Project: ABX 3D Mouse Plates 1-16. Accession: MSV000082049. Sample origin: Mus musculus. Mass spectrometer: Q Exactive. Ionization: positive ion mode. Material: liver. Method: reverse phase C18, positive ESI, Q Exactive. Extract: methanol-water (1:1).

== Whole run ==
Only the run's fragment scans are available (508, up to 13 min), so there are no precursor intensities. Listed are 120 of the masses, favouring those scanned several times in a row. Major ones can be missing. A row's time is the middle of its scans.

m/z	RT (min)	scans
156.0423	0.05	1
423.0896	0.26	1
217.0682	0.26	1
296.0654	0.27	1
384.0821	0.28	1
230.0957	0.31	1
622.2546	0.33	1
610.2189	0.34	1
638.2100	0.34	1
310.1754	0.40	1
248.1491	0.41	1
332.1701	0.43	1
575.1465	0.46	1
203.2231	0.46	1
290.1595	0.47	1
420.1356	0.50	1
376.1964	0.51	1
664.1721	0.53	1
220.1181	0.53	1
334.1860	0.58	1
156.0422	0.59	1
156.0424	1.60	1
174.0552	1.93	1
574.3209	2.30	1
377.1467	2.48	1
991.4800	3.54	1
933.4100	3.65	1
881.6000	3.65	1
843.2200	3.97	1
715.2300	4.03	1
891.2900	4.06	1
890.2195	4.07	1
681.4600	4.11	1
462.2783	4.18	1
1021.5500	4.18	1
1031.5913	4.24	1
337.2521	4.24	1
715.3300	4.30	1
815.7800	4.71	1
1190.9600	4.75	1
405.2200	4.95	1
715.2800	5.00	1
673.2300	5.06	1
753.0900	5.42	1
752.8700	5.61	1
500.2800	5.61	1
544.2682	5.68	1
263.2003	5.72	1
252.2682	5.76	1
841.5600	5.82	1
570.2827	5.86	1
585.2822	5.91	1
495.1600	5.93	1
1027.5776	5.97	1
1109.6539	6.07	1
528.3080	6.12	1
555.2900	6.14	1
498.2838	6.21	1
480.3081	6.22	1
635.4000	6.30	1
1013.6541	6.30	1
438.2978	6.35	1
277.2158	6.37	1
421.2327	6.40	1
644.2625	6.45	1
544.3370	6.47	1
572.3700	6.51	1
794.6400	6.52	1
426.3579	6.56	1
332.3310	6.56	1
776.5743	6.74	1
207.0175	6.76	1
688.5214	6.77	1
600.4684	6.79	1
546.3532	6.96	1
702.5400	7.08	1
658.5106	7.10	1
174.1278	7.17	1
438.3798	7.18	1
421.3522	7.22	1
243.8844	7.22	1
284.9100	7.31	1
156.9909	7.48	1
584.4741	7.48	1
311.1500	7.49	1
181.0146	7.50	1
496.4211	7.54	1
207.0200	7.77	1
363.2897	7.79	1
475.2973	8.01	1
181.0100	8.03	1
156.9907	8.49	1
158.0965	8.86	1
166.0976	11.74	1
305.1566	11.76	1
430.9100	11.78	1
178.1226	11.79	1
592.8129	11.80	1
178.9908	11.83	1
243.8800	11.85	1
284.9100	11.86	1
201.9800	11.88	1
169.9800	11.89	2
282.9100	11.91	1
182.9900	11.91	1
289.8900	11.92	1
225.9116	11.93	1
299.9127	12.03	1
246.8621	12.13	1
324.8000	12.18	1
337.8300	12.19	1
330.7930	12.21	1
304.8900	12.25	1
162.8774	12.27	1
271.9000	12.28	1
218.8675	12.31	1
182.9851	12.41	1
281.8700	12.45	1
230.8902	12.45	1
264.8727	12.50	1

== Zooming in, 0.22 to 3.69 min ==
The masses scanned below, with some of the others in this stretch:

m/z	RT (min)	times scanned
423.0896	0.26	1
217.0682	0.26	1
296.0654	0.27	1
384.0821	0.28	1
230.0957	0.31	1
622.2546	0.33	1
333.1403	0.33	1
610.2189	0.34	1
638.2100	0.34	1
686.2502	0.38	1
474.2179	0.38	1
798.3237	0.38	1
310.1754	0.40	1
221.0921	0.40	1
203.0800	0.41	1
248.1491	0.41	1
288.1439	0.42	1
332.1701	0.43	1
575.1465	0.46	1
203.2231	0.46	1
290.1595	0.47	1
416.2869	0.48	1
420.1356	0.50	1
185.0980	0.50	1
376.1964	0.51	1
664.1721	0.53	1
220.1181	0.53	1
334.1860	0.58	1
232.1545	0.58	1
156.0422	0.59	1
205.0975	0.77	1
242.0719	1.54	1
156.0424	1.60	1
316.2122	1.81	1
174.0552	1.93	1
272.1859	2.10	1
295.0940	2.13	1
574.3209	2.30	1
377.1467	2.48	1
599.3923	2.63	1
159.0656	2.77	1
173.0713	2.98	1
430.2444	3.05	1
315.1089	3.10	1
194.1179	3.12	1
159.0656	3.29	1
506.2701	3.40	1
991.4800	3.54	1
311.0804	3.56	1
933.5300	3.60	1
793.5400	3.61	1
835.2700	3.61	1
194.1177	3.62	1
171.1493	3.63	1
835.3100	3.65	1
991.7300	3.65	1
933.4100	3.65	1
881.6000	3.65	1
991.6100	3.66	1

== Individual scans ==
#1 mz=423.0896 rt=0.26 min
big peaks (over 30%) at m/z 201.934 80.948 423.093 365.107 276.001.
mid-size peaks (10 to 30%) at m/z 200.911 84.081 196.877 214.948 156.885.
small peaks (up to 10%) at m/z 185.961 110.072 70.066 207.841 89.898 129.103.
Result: Reads as inorganic or metal-containing ion.

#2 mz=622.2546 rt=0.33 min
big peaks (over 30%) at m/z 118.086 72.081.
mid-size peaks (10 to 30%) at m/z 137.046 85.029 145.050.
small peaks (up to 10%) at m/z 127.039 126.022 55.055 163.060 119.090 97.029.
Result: Fragments with one fitting formula: 145.050 C6H9O4+, 137.046 C5H5N4O+, 127.039 C6H7O3+, 118.086 C5H12NO2+, 85.029 C4H5O2+, 72.081 C4H10N+.

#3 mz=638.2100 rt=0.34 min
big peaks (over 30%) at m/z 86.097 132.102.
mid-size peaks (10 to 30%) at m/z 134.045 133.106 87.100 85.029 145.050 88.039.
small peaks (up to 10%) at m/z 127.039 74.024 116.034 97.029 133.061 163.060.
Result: Fragments with one fitting formula: 145.050 C6H9O4+, 132.102 C6H14NO2+, 127.039 C6H7O3+, 116.034 C4H6NO3+, 88.039 C3H6NO2+, 86.097 C5H12N+, 85.029 C4H5O2+, 74.024 C2H4NO2+. Often a marker: 86.097 (leucine or isoleucine immonium); isomers are possible. Candidate ion formulas, none certain: C29H36NO15+ 0.14.

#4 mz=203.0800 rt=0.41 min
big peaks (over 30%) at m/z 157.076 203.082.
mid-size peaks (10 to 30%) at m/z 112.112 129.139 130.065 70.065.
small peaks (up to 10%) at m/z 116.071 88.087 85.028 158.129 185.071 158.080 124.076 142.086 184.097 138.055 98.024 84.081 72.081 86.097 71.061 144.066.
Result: Fragments with one fitting formula: 157.076 C10H9N2+, 130.065 C9H8N+, 88.087 C3H10N3+, 85.028 C4H5O2+, 70.065 C4H8N+. Often a marker: 130.065 (indole methylene); isomers are possible.

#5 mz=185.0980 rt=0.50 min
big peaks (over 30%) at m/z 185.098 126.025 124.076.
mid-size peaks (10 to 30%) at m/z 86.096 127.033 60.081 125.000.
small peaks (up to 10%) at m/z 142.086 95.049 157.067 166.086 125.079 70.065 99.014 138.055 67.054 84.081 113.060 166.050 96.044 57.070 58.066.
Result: Losses from the precursor: C2H4 to 157.067, C3H9N to 126.025. Fragments with one fitting formula: 95.049 C6H7O+, 67.054 C5H7+.

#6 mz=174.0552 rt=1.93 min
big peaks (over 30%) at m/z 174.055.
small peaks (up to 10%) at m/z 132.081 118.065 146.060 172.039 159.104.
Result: Likely formula C10H7NO2 ([M+H]+, ion C10H8NO2+).

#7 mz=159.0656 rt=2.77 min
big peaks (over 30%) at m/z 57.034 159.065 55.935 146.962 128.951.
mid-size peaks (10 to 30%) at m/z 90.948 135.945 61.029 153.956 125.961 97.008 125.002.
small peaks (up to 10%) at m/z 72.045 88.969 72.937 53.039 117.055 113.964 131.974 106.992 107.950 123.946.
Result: Ion formula probably C7H11O4+.

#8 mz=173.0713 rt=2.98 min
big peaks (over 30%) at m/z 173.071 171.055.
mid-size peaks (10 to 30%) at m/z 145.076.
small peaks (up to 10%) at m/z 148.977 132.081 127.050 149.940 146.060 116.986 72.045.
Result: Ion formula probably C10H9N2O+.

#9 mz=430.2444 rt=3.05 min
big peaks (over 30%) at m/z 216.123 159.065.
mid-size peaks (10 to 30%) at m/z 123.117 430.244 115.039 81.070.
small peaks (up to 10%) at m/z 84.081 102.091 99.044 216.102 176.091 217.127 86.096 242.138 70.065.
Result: [M+H]+ of C21H35NO8, probably COC(=O)CCC(=O)OCCN1C(C)(C)CC(OC(=O)CCC(=O)OC)CC1(C)C. Likely class: Carboxylic acids and derivatives.
Chance of each structure for C21H35NO8 [M+H]+:
- COC(=O)CCC(=O)OCCN1C(C)(C)CC(OC(=O)CCC(=O)OC)CC1(C)C: 0.78
- not listed: 0.22
Fragment ions:
- 430.244: precursor
- 216.123: C10H18NO4+
- 159.065: C7H11O4+ (piece *CCOC(=O)CCC(=O)OC)
- 123.117: C9H15+
- 115.039: C5H7O3+ (piece *C(=O)CCC(=O)OC)
- 102.091: C5H12NO+
- 99.044: C5H7O2+
- 84.081: C5H10N+ tetrahydropyridinium (piperidine type)
- 81.070: C6H9+

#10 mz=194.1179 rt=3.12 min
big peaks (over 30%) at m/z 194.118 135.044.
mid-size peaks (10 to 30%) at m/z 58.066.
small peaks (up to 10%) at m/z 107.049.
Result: [M]+ of C11H16NO2; best candidate, uncertain: (4-carboxyphenyl)methyl-trimethylazanium, C[N+](C)(C)Cc1ccc(C(=O)O)cc1.
Chance of each structure for C11H16NO2 [M]+:
- (4-carboxyphenyl)methyl-trimethylazanium, C[N+](C)(C)Cc1ccc(C(=O)O)cc1: 0.58
- (3-carboxyphenyl)methyl-trimethylazanium, C[N+](C)(C)Cc1cccc(C(=O)O)c1: 0.06
- not listed: 0.36
Fragment ions:
- 194.118: precursor
- 135.044: C8H7O2+ (C3H9N lost)
- 107.049: C7H7O+ (C4H9NO lost)
- 58.066: C3H8N+ (C8H8O2 lost)

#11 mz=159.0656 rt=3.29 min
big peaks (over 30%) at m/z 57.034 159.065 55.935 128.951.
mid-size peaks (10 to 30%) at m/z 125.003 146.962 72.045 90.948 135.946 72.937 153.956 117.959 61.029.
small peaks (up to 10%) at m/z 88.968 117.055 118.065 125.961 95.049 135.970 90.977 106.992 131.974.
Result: Ion formula probably C7H11O4+.

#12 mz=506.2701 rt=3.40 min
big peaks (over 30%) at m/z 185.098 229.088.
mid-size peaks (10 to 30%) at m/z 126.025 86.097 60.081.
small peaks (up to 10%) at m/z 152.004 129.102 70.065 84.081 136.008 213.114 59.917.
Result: Fragments with one fitting formula: 129.102 C6H13N2O+, 86.097 C5H12N+, 84.081 C5H10N+, 70.065 C4H8N+, 60.081 C3H10N+. Often a marker: 86.097 (leucine or isoleucine immonium); isomers are possible.

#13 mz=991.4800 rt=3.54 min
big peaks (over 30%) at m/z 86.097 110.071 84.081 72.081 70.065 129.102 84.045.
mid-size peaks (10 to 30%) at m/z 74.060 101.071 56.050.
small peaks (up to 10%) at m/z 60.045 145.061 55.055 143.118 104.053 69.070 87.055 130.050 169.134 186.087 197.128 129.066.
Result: Fragments with one fitting formula: 169.134 C9H17N2O+, 145.061 C5H9N2O3+, 143.118 C7H15N2O+, 130.050 C5H8NO3+, 129.102 C6H13N2O+, 129.066 C5H9N2O2+, 110.071 C5H8N3+, 101.071 C4H9N2O+, 87.055 C3H7N2O+, 86.097 C5H12N+, 84.081 C5H10N+, 84.045 C4H6NO+, 74.060 C3H8NO+, 72.081 C4H10N+, 70.065 C4H8N+, 69.070 C5H9+, 60.045 C2H6NO+, 56.050 C3H6N+, 55.055 C4H7+. Often a marker: 110.071 (histidine immonium), 86.097 (leucine or isoleucine immonium), 84.081 (lysine or pipecolate immonium); isomers are possible.

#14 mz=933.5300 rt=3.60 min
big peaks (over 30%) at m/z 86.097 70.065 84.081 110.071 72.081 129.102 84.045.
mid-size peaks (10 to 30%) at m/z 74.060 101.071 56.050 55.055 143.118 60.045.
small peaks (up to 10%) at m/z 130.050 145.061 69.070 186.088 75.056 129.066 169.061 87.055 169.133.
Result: Fragments with one fitting formula: 169.133 C9H17N2O+, 169.061 C7H9N2O3+, 145.061 C5H9N2O3+, 143.118 C7H15N2O+, 130.050 C5H8NO3+, 129.102 C6H13N2O+, 129.066 C5H9N2O2+, 110.071 C5H8N3+, 101.071 C4H9N2O+, 87.055 C3H7N2O+, 86.097 C5H12N+, 84.081 C5H10N+, 84.045 C4H6NO+, 75.056 C2H7N2O+, 74.060 C3H8NO+, 72.081 C4H10N+, 70.065 C4H8N+, 69.070 C5H9+, 60.045 C2H6NO+, 56.050 C3H6N+, 55.055 C4H7+. Often a marker: 110.071 (histidine immonium), 86.097 (leucine or isoleucine immonium), 84.081 (lysine or pipecolate immonium); isomers are possible.

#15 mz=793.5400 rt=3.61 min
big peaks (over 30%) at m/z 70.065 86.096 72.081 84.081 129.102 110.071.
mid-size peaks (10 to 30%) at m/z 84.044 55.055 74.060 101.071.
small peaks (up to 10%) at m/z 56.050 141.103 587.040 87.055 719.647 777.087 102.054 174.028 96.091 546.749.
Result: Fragments with one fitting formula: 141.103 C7H13N2O+, 129.102 C6H13N2O+, 110.071 C5H8N3+, 101.071 C4H9N2O+, 87.055 C3H7N2O+, 86.096 C5H12N+, 84.081 C5H10N+, 84.044 C4H6NO+, 74.060 C3H8NO+, 72.081 C4H10N+, 70.065 C4H8N+, 56.050 C3H6N+, 55.055 C4H7+. Often a marker: 110.071 (histidine immonium), 86.096 (leucine or isoleucine immonium), 84.081 (lysine or pipecolate immonium); isomers are possible.

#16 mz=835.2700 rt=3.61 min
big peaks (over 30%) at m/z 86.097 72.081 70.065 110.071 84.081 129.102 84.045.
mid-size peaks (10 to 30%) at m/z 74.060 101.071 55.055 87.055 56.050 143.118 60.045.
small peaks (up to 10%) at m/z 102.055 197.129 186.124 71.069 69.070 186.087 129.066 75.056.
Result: Fragments with one fitting formula: 143.118 C7H15N2O+, 129.102 C6H13N2O+, 110.071 C5H8N3+, 102.055 C4H8NO2+, 101.071 C4H9N2O+, 87.055 C3H7N2O+, 86.097 C5H12N+, 84.081 C5H10N+, 84.045 C4H6NO+, 74.060 C3H8NO+, 72.081 C4H10N+, 70.065 C4H8N+, 60.045 C2H6NO+, 56.050 C3H6N+, 55.055 C4H7+. Often a marker: 110.071 (histidine immonium), 86.097 (leucine or isoleucine immonium), 84.081 (lysine or pipecolate immonium); isomers are possible.

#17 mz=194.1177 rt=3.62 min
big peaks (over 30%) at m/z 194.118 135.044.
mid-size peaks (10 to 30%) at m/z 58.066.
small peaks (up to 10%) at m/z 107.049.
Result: [M]+ of C11H16NO2; best candidate, uncertain: (4-carboxyphenyl)methyl-trimethylazanium, C[N+](C)(C)Cc1ccc(C(=O)O)cc1.
Chance of each structure for C11H16NO2 [M]+:
- (4-carboxyphenyl)methyl-trimethylazanium, C[N+](C)(C)Cc1ccc(C(=O)O)cc1: 0.58
- (3-carboxyphenyl)methyl-trimethylazanium, C[N+](C)(C)Cc1cccc(C(=O)O)c1: 0.06
- not listed: 0.36
Fragment ions:
- 194.118: precursor
- 135.044: C8H7O2+ (C3H9N lost)
- 58.066: C3H8N+ (C8H8O2 lost)

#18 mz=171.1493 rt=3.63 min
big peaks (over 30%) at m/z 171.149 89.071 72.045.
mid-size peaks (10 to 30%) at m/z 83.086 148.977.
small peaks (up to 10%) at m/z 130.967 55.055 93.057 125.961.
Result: Likely formula C9H18N2O ([M+H]+, ion C9H19N2O+).
Chance of each structure for C9H18N2O [M+H]+:
- 3-Cyclohexyl-1,1-dimethylurea, CN(C)C(=O)NC1CCCCC1: 0.28
- not listed: 0.72
Fragment ions:
- 171.149: precursor
- 89.071: C3H9N2O+ (C6H10 lost)
- 83.086: C6H11+ (C3H8N2O lost)
- 72.045: C3H6NO+ (C6H13N lost)
- 55.055: C4H7+ (C5H12N2O lost)

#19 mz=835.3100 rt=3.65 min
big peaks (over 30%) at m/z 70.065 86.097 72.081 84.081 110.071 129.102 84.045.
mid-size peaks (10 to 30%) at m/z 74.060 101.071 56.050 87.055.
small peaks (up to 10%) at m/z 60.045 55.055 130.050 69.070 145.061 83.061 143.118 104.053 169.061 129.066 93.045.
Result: Fragments with one fitting formula: 130.050 C5H8NO3+, 129.102 C6H13N2O+, 110.071 C5H8N3+, 101.071 C4H9N2O+, 87.055 C3H7N2O+, 86.097 C5H12N+, 84.081 C5H10N+, 84.045 C4H6NO+, 74.060 C3H8NO+, 72.081 C4H10N+, 70.065 C4H8N+, 60.045 C2H6NO+, 56.050 C3H6N+, 55.055 C4H7+. Often a marker: 110.071 (histidine immonium), 86.097 (leucine or isoleucine immonium), 84.081 (lysine or pipecolate immonium); isomers are possible.

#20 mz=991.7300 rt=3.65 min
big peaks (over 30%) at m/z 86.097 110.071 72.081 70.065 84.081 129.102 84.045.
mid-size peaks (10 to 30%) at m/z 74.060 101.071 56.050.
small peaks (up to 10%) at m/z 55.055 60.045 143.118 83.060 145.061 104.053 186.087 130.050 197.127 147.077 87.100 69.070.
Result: Fragments with one fitting formula: 147.077 C5H11N2O3+, 145.061 C5H9N2O3+, 143.118 C7H15N2O+, 130.050 C5H8NO3+, 129.102 C6H13N2O+, 110.071 C5H8N3+, 101.071 C4H9N2O+, 86.097 C5H12N+, 84.081 C5H10N+, 84.045 C4H6NO+, 83.060 C4H7N2+, 74.060 C3H8NO+, 72.081 C4H10N+, 70.065 C4H8N+, 69.070 C5H9+, 60.045 C2H6NO+, 56.050 C3H6N+, 55.055 C4H7+. Often a marker: 110.071 (histidine immonium), 86.097 (leucine or isoleucine immonium), 84.081 (lysine or pipecolate immonium); isomers are possible.

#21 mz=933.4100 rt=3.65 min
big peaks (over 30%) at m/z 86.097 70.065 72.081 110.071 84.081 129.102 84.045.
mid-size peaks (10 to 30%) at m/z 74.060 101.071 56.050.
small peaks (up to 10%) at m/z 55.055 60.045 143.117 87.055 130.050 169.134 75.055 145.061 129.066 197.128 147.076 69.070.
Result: Fragments with one fitting formula: 169.134 C9H17N2O+, 147.076 C5H11N2O3+, 145.061 C5H9N2O3+, 130.050 C5H8NO3+, 129.102 C6H13N2O+, 129.066 C5H9N2O2+, 110.071 C5H8N3+, 101.071 C4H9N2O+, 87.055 C3H7N2O+, 86.097 C5H12N+, 84.081 C5H10N+, 84.045 C4H6NO+, 75.055 C2H7N2O+, 74.060 C3H8NO+, 72.081 C4H10N+, 70.065 C4H8N+, 69.070 C5H9+, 60.045 C2H6NO+, 56.050 C3H6N+, 55.055 C4H7+. Often a marker: 110.071 (histidine immonium), 86.097 (leucine or isoleucine immonium), 84.081 (lysine or pipecolate immonium); isomers are possible.

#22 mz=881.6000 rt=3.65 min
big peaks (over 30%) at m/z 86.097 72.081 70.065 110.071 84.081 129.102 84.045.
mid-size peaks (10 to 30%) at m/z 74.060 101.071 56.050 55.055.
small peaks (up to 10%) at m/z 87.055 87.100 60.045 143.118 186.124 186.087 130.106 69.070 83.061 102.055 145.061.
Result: Fragments with one fitting formula: 143.118 C7H15N2O+, 129.102 C6H13N2O+, 110.071 C5H8N3+, 101.071 C4H9N2O+, 87.055 C3H7N2O+, 86.097 C5H12N+, 84.081 C5H10N+, 84.045 C4H6NO+, 83.061 C4H7N2+, 74.060 C3H8NO+, 72.081 C4H10N+, 70.065 C4H8N+, 69.070 C5H9+, 60.045 C2H6NO+, 56.050 C3H6N+, 55.055 C4H7+. Often a marker: 110.071 (histidine immonium), 86.097 (leucine or isoleucine immonium), 84.081 (lysine or pipecolate immonium); isomers are possible.

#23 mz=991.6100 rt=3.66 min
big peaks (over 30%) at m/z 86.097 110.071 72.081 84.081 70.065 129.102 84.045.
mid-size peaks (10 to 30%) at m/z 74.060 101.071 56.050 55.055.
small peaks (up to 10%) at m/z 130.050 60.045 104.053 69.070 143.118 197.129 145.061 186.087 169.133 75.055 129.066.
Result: Fragments with one fitting formula: 145.061 C5H9N2O3+, 143.118 C7H15N2O+, 130.050 C5H8NO3+, 129.102 C6H13N2O+, 129.066 C5H9N2O2+, 110.071 C5H8N3+, 101.071 C4H9N2O+, 86.097 C5H12N+, 84.081 C5H10N+, 84.045 C4H6NO+, 75.055 C2H7N2O+, 74.060 C3H8NO+, 72.081 C4H10N+, 70.065 C4H8N+, 69.070 C5H9+, 60.045 C2H6NO+, 56.050 C3H6N+, 55.055 C4H7+. Often a marker: 110.071 (histidine immonium), 86.097 (leucine or isoleucine immonium), 84.081 (lysine or pipecolate immonium); isomers are possible.

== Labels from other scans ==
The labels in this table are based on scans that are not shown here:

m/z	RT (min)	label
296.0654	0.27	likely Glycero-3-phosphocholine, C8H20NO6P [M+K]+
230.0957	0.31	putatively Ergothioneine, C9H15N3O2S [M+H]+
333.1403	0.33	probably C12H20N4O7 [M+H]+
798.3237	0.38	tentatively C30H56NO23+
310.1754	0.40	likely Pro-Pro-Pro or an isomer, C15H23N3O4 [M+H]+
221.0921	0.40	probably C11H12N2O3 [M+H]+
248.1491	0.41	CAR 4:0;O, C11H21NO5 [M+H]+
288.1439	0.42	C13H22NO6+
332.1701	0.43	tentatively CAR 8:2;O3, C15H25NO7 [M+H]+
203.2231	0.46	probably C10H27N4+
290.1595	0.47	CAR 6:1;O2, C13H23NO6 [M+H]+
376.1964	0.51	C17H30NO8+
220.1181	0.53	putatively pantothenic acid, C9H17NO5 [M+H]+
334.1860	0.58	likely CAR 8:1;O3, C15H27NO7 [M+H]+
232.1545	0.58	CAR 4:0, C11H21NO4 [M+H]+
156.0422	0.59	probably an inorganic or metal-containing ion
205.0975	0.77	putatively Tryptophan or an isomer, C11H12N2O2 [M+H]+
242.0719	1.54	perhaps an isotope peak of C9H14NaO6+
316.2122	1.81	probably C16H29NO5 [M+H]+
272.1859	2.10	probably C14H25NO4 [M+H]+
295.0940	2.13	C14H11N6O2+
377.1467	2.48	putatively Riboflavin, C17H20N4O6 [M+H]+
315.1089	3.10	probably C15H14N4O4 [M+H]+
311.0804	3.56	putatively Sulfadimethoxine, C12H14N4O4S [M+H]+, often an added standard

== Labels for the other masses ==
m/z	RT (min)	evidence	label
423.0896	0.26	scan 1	probably an inorganic or metal-containing ion
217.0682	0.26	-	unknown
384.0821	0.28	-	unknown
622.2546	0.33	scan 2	unknown
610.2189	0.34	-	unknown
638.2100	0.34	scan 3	unknown
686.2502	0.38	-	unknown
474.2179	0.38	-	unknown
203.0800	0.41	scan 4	unknown
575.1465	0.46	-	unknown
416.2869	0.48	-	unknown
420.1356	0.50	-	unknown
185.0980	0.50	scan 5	unknown
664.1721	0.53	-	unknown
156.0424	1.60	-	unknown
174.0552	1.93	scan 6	probably C10H7NO2 [M+H]+
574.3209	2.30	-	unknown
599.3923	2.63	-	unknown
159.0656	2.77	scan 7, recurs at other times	tentatively C7H11O4+ (perhaps background, or a peak's tail)
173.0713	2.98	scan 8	tentatively C10H9N2O+
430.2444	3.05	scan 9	likely COC(=O)CCC(=O)OCCN1C(C)(C)CC(OC(=O)CCC(=O)OC)CC1(C)C, C21H35NO8 [M+H]+, usually a lab contaminant
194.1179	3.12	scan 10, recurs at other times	tentatively (4-carboxyphenyl)methyl-trimethylazanium, C11H16NO2 [M]+, usually a lab contaminant (perhaps background, or a peak's tail)
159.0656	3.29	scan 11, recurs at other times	tentatively C7H11O4+ (perhaps background, or a peak's tail)
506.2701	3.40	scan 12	unknown
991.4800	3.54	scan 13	unknown
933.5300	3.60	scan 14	unknown
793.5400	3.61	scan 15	unknown
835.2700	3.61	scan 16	unknown
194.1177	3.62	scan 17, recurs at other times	tentatively (4-carboxyphenyl)methyl-trimethylazanium, C11H16NO2 [M]+, usually a lab contaminant (perhaps background, or a peak's tail)
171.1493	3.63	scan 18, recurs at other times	probably C9H18N2O [M+H]+ (perhaps background, or a peak's tail)
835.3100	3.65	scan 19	unknown
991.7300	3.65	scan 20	unknown
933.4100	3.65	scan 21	unknown
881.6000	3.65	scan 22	unknown
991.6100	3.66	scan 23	unknown